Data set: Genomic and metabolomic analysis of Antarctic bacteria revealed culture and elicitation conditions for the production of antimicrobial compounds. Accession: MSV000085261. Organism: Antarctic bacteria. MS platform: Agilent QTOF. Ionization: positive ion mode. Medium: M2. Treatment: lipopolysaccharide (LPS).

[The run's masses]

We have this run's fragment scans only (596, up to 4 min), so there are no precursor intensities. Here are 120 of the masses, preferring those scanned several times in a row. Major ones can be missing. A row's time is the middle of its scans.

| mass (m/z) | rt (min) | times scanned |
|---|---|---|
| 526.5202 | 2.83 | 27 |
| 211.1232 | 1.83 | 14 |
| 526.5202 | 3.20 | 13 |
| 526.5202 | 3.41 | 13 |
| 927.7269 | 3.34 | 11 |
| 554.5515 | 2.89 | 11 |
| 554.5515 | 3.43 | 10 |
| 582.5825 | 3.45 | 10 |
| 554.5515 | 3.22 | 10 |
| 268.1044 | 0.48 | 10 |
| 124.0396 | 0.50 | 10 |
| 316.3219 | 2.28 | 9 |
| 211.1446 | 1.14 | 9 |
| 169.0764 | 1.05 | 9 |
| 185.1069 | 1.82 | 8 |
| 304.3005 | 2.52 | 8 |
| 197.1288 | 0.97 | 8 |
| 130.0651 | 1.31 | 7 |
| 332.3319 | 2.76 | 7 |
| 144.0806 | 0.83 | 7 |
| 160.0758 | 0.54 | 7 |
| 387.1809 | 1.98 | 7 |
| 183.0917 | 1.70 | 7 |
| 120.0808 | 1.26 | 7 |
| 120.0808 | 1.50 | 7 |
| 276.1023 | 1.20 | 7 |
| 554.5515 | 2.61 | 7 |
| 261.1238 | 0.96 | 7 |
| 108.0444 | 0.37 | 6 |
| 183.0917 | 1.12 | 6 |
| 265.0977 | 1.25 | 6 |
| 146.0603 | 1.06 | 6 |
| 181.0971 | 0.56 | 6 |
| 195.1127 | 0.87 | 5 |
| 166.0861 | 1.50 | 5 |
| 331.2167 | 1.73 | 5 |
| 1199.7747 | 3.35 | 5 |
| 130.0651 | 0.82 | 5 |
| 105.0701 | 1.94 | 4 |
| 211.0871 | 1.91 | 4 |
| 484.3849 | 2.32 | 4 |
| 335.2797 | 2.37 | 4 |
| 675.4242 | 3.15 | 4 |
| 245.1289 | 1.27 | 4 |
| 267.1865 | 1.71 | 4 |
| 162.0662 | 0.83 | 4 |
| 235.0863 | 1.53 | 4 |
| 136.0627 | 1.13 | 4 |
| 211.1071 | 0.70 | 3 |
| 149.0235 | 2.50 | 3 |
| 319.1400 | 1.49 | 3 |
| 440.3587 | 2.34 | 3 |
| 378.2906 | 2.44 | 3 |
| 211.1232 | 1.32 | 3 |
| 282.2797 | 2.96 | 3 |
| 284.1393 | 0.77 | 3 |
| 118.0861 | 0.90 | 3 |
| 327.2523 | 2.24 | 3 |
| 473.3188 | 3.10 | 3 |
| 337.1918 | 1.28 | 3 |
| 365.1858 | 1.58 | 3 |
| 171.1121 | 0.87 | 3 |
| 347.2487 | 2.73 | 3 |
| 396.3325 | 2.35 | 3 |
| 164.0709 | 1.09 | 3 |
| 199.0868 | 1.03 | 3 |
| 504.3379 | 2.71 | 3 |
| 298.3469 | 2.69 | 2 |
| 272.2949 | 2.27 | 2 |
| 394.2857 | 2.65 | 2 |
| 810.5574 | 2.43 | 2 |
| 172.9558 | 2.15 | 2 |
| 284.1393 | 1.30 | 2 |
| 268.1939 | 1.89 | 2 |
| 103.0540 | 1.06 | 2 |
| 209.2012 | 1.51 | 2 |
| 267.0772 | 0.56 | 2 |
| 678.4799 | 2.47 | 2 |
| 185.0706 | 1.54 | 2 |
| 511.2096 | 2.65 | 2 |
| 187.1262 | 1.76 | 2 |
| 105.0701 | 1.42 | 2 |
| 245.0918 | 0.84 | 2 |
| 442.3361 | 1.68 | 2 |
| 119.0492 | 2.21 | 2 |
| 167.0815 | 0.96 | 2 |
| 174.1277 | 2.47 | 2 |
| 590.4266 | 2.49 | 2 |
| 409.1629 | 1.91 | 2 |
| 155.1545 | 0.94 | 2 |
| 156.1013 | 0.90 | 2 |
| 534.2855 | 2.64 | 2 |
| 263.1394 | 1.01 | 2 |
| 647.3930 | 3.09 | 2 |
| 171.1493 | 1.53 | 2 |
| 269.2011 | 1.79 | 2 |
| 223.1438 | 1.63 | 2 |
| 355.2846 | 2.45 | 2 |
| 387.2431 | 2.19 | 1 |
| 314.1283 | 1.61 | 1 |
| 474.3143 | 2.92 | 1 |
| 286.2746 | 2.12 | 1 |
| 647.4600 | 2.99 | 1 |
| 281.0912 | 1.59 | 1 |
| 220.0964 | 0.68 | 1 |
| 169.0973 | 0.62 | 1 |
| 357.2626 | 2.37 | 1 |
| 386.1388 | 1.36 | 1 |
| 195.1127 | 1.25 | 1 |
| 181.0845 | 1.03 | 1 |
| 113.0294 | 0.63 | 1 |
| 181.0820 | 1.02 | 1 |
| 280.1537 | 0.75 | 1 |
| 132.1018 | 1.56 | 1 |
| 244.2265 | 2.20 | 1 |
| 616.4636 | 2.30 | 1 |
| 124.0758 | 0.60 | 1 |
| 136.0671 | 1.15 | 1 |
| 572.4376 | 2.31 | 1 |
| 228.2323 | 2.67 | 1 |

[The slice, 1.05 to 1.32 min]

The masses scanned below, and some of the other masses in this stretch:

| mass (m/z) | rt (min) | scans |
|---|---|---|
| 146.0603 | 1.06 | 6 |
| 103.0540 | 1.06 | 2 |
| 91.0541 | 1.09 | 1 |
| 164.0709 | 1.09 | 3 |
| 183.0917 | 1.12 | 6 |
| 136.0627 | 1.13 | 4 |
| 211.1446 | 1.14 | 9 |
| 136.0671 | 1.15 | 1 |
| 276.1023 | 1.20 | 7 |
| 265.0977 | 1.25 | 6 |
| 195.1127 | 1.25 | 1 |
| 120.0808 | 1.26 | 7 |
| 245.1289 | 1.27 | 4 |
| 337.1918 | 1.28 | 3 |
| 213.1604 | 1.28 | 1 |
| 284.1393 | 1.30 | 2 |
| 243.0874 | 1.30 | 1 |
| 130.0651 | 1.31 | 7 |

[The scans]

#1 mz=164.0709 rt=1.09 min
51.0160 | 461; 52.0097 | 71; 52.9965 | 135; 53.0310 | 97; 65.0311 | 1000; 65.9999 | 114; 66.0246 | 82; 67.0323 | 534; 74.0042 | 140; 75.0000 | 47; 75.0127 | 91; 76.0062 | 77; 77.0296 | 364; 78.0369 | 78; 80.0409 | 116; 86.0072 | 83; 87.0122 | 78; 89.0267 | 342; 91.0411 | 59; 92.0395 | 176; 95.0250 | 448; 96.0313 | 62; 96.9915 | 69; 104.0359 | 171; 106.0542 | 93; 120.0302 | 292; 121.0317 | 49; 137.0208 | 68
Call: Ion formula probably C9H10NO2+. This scan alone may not settle the call. Some main peaks are unassigned, so the spectrum may be mixed.

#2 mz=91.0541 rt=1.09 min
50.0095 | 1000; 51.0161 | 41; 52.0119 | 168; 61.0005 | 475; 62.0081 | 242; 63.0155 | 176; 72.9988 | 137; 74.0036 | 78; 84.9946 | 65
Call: Ion formula probably C7H7+. This scan alone may not settle the call. Some main peaks are unassigned, so the spectrum may be mixed.

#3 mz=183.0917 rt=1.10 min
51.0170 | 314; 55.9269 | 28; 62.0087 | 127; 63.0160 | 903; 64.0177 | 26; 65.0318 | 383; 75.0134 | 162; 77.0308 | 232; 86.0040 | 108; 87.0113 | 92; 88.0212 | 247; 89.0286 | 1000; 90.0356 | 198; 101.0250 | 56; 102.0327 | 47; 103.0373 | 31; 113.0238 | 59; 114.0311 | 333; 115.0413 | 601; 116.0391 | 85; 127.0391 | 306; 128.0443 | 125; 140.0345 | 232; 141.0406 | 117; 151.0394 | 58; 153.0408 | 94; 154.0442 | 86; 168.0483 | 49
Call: Ion formula probably C12H11N2+. This scan alone may not settle the call. Some main peaks are unassigned, so the spectrum may be mixed.

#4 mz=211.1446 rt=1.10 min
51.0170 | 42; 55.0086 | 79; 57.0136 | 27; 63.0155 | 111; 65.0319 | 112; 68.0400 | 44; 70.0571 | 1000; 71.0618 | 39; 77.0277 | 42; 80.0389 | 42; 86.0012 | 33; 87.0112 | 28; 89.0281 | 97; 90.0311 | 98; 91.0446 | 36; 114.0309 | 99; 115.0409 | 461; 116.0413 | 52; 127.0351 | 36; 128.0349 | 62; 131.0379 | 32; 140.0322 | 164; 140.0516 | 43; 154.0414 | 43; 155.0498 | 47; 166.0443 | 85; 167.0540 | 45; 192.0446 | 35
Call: Ion formula probably C11H19N2O2+. This scan alone may not settle the call. Some main peaks are unassigned, so the spectrum may be mixed.

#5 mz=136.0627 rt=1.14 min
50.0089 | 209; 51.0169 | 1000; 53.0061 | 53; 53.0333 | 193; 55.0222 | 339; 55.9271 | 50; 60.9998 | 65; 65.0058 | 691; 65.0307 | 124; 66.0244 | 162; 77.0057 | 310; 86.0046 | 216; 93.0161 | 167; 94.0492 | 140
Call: Ion formula probably C5H6N5+. This scan alone may not settle the call. Some main peaks are unassigned, so the spectrum may be mixed.

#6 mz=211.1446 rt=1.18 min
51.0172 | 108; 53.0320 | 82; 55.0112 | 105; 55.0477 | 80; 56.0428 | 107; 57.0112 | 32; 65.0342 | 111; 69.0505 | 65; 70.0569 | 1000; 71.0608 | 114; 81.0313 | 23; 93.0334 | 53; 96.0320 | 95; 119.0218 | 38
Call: Ion formula probably C11H19N2O2+. This scan alone may not settle the call. Some main peaks are unassigned, so the spectrum may be mixed.

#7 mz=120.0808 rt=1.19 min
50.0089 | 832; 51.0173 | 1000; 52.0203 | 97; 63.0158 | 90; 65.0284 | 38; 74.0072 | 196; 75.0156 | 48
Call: Ion formula probably C8H10N+. Some main peaks are unassigned, so the spectrum may be mixed.

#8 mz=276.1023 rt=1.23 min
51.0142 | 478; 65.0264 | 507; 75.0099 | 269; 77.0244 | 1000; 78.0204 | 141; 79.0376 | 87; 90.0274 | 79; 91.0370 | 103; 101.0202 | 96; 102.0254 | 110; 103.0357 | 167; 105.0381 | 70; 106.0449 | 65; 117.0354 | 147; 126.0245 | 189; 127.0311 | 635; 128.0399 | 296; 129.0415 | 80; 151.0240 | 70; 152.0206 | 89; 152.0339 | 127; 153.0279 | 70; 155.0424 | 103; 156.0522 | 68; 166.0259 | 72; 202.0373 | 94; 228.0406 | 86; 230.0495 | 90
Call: By mass alone: 91.0370 C3H7O3+, 79.0376 C2H7O3+.

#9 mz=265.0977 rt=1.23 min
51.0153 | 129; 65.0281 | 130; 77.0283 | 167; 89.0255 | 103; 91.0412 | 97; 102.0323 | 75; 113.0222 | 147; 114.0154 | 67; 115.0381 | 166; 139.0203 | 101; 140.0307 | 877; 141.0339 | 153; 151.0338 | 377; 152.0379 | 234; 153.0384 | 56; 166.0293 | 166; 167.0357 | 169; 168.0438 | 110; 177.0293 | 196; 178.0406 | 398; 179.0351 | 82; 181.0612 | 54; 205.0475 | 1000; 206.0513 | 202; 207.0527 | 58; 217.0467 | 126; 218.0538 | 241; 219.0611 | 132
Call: Ion formula C16H13N2O2+; adduct and structure open. This scan alone may not settle the call. Some main peaks are unassigned, so the spectrum may be mixed.

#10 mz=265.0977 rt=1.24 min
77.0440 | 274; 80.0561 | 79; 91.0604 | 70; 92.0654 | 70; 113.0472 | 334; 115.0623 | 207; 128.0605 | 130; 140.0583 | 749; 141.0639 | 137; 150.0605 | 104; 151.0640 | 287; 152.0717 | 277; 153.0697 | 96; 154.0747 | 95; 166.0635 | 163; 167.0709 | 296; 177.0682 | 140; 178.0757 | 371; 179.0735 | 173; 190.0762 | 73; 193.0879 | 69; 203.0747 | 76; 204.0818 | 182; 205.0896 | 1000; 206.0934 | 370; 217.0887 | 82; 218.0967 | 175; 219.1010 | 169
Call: Ion formula probably C16H13N2O2+. This scan alone may not settle the call. (p = 0.72).
Assigned peaks:
- 153.0697 = C12H9+
- 166.0635 = C12H8N+ (loss of C4H5NO2)
- 177.0682 = C14H9+ (loss of C2H4N2O2)
- 204.0818 = C15H10N+ (loss of CH3NO2)

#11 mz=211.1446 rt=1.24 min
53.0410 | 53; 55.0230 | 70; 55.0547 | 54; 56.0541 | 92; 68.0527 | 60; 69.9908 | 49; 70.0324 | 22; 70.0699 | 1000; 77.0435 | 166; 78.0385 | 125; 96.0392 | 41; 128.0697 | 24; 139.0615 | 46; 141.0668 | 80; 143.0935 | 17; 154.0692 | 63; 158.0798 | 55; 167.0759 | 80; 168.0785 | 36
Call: Ion formula C11H19N2O2+; adduct and structure open. This scan alone may not settle the call. Some main peaks are unassigned, so the spectrum may be mixed.

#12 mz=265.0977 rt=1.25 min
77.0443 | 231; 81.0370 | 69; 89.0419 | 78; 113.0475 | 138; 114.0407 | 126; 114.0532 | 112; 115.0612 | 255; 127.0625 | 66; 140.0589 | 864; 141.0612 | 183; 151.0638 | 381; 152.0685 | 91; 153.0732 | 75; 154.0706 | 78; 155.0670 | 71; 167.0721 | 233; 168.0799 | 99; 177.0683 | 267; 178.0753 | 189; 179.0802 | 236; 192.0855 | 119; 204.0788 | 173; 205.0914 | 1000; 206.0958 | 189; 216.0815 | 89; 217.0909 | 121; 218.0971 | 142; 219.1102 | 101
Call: Ion formula probably C16H13N2O2+. This scan alone may not settle the call.

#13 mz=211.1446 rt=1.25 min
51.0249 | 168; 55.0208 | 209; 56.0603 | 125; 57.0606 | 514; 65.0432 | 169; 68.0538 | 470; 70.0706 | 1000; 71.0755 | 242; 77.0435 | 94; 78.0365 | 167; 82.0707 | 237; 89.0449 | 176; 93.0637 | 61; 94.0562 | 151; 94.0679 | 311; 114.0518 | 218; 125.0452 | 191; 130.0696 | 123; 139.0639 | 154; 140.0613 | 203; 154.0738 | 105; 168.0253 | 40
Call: Ion formula C11H19N2O2+; adduct and structure open. This scan alone may not settle the call. Some main peaks are unassigned, so the spectrum may be mixed.

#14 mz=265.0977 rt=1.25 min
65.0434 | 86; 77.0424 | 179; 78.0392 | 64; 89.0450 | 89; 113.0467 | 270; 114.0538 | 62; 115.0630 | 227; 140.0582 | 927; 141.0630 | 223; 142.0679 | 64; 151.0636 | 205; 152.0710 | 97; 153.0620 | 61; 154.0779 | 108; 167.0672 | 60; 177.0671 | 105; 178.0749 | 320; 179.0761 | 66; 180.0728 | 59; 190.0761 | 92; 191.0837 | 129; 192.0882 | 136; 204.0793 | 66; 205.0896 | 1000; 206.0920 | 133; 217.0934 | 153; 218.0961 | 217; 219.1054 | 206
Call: Likely formula C16H12N2O2 ([M+H]+, ion C16H13N2O2+). This scan alone may not settle the call. (p = 0.77).
Assigned peaks:
- 191.0837 = C15H11+ (loss of CH2N2O2)
- 204.0793 = C15H10N+ (loss of CH3NO2)

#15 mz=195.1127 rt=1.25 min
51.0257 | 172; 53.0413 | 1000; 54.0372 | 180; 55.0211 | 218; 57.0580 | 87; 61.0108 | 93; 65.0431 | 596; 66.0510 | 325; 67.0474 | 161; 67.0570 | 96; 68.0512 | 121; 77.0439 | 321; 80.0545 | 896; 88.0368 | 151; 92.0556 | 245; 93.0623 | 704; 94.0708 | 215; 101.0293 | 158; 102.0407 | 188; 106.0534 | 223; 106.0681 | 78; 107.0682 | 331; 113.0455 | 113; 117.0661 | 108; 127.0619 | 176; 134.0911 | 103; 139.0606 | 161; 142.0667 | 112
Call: Ion formula probably C10H15N2O2+. Some main peaks are unassigned, so the spectrum may be mixed.

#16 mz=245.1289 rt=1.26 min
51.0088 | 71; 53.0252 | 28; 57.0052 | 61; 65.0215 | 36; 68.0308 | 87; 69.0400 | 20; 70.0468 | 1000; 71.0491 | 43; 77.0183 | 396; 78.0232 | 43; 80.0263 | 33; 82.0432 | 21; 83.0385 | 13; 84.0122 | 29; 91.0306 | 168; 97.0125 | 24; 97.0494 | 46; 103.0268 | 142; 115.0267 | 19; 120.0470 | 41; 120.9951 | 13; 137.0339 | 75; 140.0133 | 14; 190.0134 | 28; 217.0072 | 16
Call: Ion formula probably C14H17N2O2+. This scan alone may not settle the call. Some main peaks are unassigned, so the spectrum may be mixed.

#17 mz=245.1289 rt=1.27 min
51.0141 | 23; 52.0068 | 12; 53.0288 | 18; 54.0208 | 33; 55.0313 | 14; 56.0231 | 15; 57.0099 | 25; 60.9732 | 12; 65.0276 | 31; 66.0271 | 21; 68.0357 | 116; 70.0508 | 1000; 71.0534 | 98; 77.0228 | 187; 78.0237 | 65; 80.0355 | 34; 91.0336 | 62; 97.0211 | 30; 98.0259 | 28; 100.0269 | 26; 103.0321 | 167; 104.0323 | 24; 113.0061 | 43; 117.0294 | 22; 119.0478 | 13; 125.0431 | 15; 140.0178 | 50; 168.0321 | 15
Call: Likely formula C14H16N2O2 ([M+H]+, ion C14H17N2O2+). This scan alone may not settle the call. (p = 0.74)

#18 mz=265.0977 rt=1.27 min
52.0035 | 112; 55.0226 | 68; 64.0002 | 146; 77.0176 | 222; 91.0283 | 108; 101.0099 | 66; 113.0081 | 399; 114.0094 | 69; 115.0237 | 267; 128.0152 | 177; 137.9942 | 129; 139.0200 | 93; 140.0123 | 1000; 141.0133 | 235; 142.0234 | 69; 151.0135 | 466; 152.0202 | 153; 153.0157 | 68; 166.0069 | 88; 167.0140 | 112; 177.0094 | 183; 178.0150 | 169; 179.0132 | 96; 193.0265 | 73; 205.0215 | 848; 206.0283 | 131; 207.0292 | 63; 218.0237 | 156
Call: Ion formula probably C16H13N2O2+. This scan alone may not settle the call. Some main peaks are unassigned, so the spectrum may be mixed.

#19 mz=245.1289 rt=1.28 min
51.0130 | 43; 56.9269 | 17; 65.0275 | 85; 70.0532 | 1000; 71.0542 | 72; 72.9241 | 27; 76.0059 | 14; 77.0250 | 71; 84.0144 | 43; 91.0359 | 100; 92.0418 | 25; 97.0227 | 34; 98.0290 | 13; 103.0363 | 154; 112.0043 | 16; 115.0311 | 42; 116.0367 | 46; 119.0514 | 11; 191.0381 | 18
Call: Likely formula C14H16N2O2 ([M+H]+, ion C14H17N2O2+). This scan alone may not settle the call. (p = 0.79).
Structure candidates for C14H16N2O2 [M+H]+, most likely first:
- cyclo(L-Phe-D-Pro), O=C1NC(Cc2ccccc2)C(=O)N2CCCC12 (0.20)
- none of these (0.80)

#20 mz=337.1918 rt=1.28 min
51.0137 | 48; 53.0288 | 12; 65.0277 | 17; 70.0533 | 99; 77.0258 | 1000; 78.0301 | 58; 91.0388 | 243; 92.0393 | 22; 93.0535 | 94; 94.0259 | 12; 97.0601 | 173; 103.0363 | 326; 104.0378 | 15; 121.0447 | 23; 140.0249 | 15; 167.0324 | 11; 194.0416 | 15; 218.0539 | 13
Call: By mass alone: 93.0535 C3H9O3+, 91.0388 C3H7O3+.

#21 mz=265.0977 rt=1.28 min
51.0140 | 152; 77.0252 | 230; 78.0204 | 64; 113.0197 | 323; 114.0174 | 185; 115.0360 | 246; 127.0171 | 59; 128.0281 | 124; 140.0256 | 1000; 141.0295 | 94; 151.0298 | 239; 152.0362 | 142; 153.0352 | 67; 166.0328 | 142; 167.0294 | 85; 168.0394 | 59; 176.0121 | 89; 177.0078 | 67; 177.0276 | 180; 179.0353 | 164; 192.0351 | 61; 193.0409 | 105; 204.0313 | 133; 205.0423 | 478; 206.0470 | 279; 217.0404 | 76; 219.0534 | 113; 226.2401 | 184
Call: Likely formula C16H12N2O2 ([M+H]+, ion C16H13N2O2+). This scan alone may not settle the call. (p = 0.78).
Structure candidates for C16H12N2O2 [M+H]+, most likely first:
- Perlolyrine, OCc1ccc(-c2nccc3c2[nH]c2ccccc23)o1 (0.34)
- OCc1ccc(-c2nccc3[nH]c4ccccc4c23)o1 (0.03)
- none of these (0.63)

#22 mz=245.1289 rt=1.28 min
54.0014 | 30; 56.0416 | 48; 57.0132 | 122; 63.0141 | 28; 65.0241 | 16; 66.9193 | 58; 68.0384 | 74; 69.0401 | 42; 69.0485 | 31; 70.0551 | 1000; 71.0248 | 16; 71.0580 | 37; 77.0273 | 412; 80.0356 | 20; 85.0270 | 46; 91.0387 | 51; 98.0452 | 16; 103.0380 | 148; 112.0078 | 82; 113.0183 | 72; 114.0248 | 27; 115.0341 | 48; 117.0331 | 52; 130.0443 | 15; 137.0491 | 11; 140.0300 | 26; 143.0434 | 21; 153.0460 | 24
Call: Ion formula probably C14H17N2O2+. This scan alone may not settle the call. Some main peaks are unassigned, so the spectrum may be mixed.

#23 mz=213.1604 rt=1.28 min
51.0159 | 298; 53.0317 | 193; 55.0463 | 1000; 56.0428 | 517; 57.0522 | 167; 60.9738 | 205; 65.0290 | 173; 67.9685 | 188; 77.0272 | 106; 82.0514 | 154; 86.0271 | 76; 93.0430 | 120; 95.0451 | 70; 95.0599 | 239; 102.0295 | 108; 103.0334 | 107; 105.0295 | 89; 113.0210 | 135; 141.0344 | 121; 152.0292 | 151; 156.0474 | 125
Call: Ion formula C11H21N2O2+; adduct and structure open. This scan alone may not settle the call. Some main peaks are unassigned, so the spectrum may be mixed.

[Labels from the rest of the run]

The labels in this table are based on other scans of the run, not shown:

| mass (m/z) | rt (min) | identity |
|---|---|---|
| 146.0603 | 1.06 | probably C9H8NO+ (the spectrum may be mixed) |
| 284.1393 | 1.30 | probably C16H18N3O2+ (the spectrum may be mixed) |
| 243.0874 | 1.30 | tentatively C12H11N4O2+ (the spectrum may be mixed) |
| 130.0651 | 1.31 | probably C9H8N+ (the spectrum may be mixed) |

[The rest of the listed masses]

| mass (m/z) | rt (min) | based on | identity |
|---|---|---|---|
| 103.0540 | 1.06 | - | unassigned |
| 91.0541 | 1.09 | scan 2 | tentatively C7H7+ (the spectrum may be mixed) |
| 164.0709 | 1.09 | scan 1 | tentatively C9H10NO2+ (the spectrum may be mixed) |
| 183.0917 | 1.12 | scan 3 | tentatively C12H11N2+ (the spectrum may be mixed) |
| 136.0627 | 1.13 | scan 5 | tentatively C5H6N5+ (the spectrum may be mixed) |
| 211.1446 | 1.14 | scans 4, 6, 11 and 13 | tentatively C11H19N2O2+ (the spectrum may be mixed) |
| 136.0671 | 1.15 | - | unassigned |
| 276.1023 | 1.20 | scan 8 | unassigned |
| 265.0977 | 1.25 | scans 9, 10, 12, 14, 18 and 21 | probably C16H12N2O2 [M+H]+ |
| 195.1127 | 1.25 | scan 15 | tentatively C10H15N2O2+ (the spectrum may be mixed) |
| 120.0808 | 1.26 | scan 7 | tentatively C8H10N+ (the spectrum may be mixed) |
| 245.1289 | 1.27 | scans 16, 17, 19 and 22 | probably C14H16N2O2 [M+H]+ |
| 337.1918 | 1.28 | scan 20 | unassigned |
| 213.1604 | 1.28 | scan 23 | probably C11H21N2O2+ (the spectrum may be mixed) |